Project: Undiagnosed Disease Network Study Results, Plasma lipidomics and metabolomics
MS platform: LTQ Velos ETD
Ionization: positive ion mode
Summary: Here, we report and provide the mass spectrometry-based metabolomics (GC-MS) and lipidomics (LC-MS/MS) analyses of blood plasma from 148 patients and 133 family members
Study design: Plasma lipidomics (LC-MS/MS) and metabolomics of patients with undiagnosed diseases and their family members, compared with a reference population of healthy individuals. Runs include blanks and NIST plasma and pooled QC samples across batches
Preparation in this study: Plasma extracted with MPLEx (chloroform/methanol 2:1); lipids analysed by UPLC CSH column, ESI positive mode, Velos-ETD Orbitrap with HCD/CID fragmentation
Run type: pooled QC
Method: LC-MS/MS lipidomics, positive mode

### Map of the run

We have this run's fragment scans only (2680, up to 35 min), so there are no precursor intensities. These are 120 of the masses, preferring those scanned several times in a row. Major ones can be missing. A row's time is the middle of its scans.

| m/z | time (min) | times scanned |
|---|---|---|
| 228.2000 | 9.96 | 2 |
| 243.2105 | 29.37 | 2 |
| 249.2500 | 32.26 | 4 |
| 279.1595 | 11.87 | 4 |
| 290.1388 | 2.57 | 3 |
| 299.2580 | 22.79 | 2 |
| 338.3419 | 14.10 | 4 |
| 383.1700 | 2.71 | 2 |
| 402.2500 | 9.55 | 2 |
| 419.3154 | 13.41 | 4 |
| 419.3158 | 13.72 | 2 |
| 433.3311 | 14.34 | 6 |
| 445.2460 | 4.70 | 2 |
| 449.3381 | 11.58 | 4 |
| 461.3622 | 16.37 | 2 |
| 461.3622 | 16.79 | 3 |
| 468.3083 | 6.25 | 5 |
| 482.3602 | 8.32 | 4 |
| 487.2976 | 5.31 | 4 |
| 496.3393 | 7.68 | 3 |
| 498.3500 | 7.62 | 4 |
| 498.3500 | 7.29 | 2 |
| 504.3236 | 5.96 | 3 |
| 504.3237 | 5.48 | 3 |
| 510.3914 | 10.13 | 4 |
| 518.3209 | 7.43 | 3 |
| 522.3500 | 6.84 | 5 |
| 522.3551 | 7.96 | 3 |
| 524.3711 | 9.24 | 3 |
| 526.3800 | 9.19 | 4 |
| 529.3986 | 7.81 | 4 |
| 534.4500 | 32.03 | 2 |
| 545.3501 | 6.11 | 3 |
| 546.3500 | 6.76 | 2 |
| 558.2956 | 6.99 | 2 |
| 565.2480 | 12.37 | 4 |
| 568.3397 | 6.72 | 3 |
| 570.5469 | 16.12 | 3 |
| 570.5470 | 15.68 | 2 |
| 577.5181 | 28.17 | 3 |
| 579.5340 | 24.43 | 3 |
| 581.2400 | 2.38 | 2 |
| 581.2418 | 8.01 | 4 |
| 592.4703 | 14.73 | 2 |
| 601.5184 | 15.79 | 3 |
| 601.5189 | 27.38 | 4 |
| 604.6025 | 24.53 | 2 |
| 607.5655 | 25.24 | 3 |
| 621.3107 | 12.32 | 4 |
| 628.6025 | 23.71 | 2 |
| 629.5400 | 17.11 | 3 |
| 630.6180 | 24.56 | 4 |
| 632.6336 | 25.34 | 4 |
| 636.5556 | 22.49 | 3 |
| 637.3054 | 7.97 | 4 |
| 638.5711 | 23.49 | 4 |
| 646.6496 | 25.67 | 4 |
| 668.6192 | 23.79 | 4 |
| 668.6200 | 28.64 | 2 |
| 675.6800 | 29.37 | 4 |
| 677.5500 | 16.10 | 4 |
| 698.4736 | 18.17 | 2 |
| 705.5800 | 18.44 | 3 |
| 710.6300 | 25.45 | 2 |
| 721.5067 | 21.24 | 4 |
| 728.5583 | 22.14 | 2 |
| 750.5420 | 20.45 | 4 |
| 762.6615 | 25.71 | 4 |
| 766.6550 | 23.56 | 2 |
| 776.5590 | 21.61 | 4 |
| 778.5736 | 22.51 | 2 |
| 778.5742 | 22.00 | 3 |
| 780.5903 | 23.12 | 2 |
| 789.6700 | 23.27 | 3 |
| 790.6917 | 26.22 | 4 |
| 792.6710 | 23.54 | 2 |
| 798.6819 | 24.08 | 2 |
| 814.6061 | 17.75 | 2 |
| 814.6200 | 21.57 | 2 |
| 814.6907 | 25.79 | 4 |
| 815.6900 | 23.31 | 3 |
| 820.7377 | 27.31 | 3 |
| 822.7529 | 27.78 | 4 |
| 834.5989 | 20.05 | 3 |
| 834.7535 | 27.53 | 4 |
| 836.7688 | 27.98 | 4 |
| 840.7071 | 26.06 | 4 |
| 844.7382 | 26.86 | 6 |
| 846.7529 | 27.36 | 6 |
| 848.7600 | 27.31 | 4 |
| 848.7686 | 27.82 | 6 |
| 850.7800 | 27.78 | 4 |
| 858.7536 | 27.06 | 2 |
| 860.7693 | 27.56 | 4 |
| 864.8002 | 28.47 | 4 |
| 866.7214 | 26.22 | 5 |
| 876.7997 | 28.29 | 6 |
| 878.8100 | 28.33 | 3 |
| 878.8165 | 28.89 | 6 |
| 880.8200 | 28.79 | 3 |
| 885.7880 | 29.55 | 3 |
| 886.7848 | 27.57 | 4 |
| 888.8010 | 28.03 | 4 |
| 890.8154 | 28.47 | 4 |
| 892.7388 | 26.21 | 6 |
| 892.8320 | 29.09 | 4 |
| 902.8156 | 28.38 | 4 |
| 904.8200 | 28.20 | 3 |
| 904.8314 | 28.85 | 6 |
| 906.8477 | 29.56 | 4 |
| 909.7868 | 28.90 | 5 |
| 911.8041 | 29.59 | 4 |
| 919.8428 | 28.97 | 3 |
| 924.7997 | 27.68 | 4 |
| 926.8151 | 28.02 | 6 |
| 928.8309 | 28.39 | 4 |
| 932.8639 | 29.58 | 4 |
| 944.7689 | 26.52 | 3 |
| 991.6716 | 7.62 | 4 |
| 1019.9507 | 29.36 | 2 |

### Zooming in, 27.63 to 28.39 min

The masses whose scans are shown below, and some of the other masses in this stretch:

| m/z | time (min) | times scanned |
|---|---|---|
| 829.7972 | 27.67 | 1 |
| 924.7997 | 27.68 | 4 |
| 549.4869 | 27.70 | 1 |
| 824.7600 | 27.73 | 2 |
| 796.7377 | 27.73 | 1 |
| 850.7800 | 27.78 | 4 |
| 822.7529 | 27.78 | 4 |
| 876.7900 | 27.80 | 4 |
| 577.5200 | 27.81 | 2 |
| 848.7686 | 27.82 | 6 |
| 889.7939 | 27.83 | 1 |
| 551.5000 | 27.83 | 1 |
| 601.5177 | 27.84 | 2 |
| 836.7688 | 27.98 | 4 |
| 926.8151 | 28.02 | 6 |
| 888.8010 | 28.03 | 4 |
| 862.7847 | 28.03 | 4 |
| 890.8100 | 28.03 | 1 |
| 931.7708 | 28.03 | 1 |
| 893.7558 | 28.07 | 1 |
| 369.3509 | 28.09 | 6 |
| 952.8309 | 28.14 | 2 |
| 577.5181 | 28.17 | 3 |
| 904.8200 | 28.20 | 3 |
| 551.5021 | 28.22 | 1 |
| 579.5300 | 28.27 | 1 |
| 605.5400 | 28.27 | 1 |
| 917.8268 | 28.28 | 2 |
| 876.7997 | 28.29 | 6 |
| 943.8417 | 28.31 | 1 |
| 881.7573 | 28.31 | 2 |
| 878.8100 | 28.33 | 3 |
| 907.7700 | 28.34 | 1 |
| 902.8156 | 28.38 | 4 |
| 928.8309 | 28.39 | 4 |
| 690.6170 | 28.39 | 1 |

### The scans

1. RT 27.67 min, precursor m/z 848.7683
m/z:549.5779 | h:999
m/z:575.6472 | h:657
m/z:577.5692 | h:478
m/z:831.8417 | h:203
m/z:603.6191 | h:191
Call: The ion is C53H102NO6+. This scan alone may not settle the call.

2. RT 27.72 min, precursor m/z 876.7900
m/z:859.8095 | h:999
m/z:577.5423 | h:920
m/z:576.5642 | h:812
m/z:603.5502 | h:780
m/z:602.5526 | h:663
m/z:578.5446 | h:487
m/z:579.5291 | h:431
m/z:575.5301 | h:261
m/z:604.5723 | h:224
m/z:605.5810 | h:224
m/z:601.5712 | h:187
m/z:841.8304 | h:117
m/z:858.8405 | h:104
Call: Ion formula probably C55H104NO6+. The selected precursor is its M+2 isotope peak.

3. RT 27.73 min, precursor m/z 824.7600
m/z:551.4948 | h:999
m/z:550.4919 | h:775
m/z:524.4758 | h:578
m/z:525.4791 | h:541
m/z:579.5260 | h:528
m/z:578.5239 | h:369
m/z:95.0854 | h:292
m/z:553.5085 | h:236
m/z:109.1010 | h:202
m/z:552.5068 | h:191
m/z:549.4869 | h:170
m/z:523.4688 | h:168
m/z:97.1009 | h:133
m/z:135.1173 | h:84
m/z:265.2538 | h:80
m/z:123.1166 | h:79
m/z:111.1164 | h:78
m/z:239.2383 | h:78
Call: Ion formula probably C51H100NO6+. The selected precursor is its M+2 isotope peak.

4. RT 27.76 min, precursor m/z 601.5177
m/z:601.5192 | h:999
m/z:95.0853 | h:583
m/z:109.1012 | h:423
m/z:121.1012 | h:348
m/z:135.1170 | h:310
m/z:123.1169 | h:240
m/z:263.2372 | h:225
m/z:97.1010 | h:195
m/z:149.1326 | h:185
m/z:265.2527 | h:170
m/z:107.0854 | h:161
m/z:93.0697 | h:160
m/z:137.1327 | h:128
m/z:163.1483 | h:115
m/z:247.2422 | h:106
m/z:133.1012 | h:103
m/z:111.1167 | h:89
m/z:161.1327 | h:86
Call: Likely formula C39H70O5 ([M+H-H2O]+, ion C39H69O4+).
Fragment ions:
  93.0697 = C7H9+
  95.0853 = C7H11+
  97.1010 = C7H13+
  107.0854 = C8H11+
  109.1012 = C8H13+
  111.1167 = C8H15+
  121.1012 = C9H13+
  123.1169 = C9H15+
  133.1012 = C10H13+
  135.1170 = C10H15+
  137.1327 = C10H17+
  149.1326 = C11H17+
  161.1327 = C12H17+
  163.1483 = C12H19+
  247.2422 = C18H31+
  263.2372 = C18H31O+
  265.2527 = C18H33O+
  601.5192 = C39H69O4+ (precursor)

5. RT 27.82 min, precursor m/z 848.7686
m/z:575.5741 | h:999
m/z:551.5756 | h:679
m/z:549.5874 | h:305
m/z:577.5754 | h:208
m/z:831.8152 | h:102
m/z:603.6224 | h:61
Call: Ion formula probably C53H102NO6+.
Fragment ions:
  551.5756 = C37H75O2+
  575.5741 = C39H75O2+

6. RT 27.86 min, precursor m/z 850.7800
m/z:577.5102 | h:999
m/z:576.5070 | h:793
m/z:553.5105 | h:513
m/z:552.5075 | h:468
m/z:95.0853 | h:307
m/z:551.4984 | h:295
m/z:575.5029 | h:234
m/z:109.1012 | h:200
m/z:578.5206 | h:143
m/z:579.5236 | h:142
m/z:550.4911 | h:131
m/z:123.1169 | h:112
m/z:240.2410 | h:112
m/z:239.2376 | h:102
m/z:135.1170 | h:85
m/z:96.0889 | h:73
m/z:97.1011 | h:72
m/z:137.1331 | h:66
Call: Ion formula probably C53H102NO6+. The selected precursor is its M+2 isotope peak.

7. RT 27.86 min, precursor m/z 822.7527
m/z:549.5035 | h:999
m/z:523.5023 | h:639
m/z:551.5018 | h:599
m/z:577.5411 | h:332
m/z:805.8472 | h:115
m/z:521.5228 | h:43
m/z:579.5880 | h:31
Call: Ion formula probably C51H100NO6+.

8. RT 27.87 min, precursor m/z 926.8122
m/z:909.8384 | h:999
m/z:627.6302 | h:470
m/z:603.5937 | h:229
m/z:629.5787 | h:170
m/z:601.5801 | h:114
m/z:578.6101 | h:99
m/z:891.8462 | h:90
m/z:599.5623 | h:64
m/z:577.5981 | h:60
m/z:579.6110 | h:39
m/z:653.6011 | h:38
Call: The ion is C59H108NO6+. This scan alone may not settle the call. Some main peaks are unassigned, so the spectrum may be mixed.

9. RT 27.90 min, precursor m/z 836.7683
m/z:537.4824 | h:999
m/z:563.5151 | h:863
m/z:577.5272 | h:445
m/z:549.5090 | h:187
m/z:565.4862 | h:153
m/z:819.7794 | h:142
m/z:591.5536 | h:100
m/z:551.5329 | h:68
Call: Ion formula probably C52H102NO6+. This scan alone may not settle the call.

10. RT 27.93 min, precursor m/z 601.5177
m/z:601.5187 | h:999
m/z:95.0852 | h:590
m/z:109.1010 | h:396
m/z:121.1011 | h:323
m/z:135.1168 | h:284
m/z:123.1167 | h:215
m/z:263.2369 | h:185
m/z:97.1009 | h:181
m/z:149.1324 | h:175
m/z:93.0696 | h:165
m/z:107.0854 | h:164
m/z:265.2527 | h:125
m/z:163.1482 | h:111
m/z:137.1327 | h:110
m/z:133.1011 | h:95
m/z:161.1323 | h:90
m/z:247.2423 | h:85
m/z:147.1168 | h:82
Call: Likely formula C39H70O5 ([M+H-H2O]+, ion C39H69O4+).
Fragment ions:
  93.0696 = C7H9+
  95.0852 = C7H11+
  97.1009 = C7H13+
  107.0854 = C8H11+
  109.1010 = C8H13+
  121.1011 = C9H13+
  123.1167 = C9H15+
  133.1011 = C10H13+
  135.1168 = C10H15+
  137.1327 = C10H17+
  147.1168 = C11H15+
  149.1324 = C11H17+
  161.1323 = C12H17+
  163.1482 = C12H19+
  247.2423 = C18H31+
  263.2369 = C18H31O+
  265.2527 = C18H33O+
  601.5187 = C39H69O4+ (precursor)

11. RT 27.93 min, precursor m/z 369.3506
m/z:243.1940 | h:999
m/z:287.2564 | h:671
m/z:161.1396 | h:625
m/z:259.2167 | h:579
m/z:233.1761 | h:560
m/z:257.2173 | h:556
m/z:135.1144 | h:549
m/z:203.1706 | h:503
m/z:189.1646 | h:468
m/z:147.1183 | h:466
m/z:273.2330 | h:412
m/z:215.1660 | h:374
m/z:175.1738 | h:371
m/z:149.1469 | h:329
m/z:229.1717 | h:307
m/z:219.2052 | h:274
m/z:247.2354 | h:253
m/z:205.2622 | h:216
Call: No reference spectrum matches. Formula: undetermined. Fragments with one fitting formula: 161.1396 C6H17N4O+.

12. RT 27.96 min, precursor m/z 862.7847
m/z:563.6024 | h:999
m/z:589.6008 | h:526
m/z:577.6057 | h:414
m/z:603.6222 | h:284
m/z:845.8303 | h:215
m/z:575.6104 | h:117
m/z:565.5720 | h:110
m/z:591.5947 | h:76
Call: The ion is C54H104NO6+. This scan alone may not settle the call.

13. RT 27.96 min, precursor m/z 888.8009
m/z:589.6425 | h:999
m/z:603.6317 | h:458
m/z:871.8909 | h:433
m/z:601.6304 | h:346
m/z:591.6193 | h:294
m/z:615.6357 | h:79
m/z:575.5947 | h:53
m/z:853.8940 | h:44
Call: Ion formula probably C56H106NO6+.

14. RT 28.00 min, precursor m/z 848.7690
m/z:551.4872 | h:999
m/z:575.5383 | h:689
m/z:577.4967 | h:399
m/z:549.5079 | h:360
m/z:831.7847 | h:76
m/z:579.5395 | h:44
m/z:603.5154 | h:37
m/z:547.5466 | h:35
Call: The ion is C53H102NO6+. This scan alone may not settle the call.

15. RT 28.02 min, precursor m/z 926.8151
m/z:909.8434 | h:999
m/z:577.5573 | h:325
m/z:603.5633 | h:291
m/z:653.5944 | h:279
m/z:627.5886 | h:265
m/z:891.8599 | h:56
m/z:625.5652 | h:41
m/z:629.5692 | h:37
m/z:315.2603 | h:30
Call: Ion formula probably C59H108NO6+.

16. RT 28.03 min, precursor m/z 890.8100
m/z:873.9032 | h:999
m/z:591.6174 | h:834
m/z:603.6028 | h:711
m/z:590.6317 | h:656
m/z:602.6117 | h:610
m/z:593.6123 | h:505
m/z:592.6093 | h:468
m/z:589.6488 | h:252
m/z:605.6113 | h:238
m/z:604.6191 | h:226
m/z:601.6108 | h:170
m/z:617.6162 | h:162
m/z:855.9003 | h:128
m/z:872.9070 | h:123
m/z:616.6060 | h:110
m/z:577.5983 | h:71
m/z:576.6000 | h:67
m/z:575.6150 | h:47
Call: Ion formula probably C56H106NO6+. The selected precursor is its M+2 isotope peak.

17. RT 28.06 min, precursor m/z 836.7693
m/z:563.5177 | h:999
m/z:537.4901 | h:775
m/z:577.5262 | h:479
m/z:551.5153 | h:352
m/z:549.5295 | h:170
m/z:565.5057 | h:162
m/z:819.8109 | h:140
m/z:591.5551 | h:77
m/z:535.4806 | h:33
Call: Ion formula probably C52H102NO6+. This scan alone may not settle the call.

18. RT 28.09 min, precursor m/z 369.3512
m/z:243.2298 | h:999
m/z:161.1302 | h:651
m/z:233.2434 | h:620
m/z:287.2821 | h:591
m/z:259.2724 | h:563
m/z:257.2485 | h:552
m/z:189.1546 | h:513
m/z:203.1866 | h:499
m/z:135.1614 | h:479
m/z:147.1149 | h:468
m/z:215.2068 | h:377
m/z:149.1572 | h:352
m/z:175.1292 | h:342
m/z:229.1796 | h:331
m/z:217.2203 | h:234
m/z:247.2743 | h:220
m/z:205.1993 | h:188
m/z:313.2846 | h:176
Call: Ion formula probably C27H45+. This scan alone may not settle the call. Some main peaks are unassigned, so the spectrum may be mixed.

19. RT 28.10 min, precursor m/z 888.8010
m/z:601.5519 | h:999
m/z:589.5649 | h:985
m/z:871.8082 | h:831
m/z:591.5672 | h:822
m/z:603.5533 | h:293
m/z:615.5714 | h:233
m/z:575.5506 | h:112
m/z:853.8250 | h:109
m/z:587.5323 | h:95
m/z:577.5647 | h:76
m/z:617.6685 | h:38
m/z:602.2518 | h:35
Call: Ion formula probably C56H106NO6+. This scan alone may not settle the call.

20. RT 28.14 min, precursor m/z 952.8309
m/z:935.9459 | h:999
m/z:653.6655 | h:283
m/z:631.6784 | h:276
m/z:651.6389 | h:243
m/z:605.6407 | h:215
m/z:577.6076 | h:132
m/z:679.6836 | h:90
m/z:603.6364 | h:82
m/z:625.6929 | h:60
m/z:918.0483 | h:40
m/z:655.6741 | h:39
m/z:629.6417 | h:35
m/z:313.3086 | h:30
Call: Ion formula probably C61H110NO6+. This scan alone may not settle the call.

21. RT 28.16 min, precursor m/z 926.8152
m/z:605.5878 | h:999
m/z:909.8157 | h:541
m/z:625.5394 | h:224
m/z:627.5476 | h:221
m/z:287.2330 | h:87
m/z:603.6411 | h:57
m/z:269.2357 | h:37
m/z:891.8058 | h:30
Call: Ion formula probably C59H108NO6+.
Fragment ions:
  605.5878 = C40H77O3+
  625.5394 = C38H73O6+
  909.8157 = C59H107NO5+•

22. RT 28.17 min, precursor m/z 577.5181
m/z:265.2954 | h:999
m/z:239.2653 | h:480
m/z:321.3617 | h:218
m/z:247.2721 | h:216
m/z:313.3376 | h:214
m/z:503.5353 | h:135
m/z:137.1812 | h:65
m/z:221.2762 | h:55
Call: The ion is C37H69O4+. This scan alone may not settle the call.

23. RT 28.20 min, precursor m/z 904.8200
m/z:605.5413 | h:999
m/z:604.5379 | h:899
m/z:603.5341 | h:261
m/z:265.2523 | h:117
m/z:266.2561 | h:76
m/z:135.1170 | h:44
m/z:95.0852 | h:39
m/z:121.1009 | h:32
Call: The ion is C57H108NO6+. The selected precursor is its M+2 isotope peak.

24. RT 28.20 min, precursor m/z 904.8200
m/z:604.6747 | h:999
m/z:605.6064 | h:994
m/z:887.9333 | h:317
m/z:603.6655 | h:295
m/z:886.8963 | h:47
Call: Ion formula probably C57H108NO6+. The selected precursor is its M+2 isotope peak.

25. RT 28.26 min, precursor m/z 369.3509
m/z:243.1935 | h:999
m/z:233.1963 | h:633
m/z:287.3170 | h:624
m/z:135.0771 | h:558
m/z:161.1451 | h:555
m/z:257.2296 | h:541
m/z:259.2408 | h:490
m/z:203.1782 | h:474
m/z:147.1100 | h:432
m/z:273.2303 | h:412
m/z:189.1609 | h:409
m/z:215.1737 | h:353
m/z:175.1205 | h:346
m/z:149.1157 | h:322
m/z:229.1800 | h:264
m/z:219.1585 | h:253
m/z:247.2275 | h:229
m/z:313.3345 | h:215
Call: Ion formula probably C27H45+. This scan alone may not settle the call. Some main peaks are unassigned, so the spectrum may be mixed.

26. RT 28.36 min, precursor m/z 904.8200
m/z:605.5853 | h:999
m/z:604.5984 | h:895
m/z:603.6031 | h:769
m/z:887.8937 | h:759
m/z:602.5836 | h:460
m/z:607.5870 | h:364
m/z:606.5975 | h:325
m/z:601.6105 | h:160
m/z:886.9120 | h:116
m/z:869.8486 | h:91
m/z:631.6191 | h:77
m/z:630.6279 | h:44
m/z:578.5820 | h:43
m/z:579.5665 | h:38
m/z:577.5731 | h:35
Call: Ion formula probably C57H108NO6+. The selected precursor is its M+2 isotope peak.

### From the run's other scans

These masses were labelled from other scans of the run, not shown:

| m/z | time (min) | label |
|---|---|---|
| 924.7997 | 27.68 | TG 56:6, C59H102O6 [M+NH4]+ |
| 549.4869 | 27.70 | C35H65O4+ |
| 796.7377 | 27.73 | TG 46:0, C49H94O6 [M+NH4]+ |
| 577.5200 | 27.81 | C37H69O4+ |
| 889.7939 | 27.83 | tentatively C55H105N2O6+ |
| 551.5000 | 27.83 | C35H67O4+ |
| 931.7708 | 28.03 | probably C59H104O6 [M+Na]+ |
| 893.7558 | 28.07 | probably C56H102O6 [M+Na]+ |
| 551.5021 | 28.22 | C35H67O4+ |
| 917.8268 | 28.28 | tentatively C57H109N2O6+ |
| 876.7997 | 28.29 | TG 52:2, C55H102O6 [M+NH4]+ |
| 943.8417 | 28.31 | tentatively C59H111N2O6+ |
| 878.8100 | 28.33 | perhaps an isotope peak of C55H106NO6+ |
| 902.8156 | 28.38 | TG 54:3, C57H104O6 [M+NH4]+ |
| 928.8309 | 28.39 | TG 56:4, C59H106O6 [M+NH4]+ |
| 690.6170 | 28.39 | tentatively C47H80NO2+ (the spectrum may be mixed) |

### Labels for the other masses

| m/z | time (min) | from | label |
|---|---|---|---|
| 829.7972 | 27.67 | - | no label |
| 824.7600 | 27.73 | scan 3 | perhaps an isotope peak of C51H100NO6+ |
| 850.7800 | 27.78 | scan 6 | perhaps an isotope peak of C53H102NO6+ |
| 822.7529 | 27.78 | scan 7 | tentatively C51H100NO6+ |
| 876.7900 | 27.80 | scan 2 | perhaps an isotope peak of C55H104NO6+ |
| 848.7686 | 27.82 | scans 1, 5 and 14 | probably C53H102NO6+ |
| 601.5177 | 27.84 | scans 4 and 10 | probably C39H70O5 [M+H-H2O]+ |
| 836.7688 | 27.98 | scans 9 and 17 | tentatively C52H102NO6+ |
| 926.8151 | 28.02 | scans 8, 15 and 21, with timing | probably [M+NH4]+ of the molecule that gives 931.7708 (C59H104O6) |
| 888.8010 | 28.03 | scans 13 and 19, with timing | probably [M+NH4]+ of the molecule that gives 893.7558 (C56H102O6) |
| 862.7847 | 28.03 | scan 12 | probably C54H104NO6+ |
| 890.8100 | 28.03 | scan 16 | perhaps an isotope peak of C56H106NO6+ |
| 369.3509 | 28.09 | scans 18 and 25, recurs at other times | tentatively C27H45+ (the spectrum may be mixed) (perhaps background, or a peak's tail) |
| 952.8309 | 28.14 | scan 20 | tentatively C61H110NO6+ |
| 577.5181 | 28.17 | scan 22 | probably C37H69O4+ |
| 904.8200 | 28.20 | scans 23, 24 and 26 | perhaps an isotope peak of C57H108NO6+ |
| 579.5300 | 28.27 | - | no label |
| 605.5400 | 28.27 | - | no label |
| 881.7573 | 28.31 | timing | probably [M+Na]+ of the molecule that gives 876.7997 (TG 52:2) |
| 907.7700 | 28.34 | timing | probably [M+Na]+ of the molecule that gives 902.8156 (TG 54:3) |

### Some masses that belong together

- At 28.03 min, 2 masses probably come from one molecule, C59H104O6: 931.7708 [M+Na]+ and 926.8151 [M+NH4]+.
- At 28.07 min, 2 masses probably come from one molecule, C56H102O6: 893.7558 [M+Na]+ and 888.8010 [M+NH4]+.
- At 28.29 min, 2 masses probably come from one molecule, TG 52:2 (C55H102O6): 876.7997 [M+NH4]+ and 881.7573 [M+Na]+.
- At 28.38 min, 2 masses probably come from one molecule, TG 54:3 (C57H104O6): 902.8156 [M+NH4]+ and 907.7700 [M+Na]+.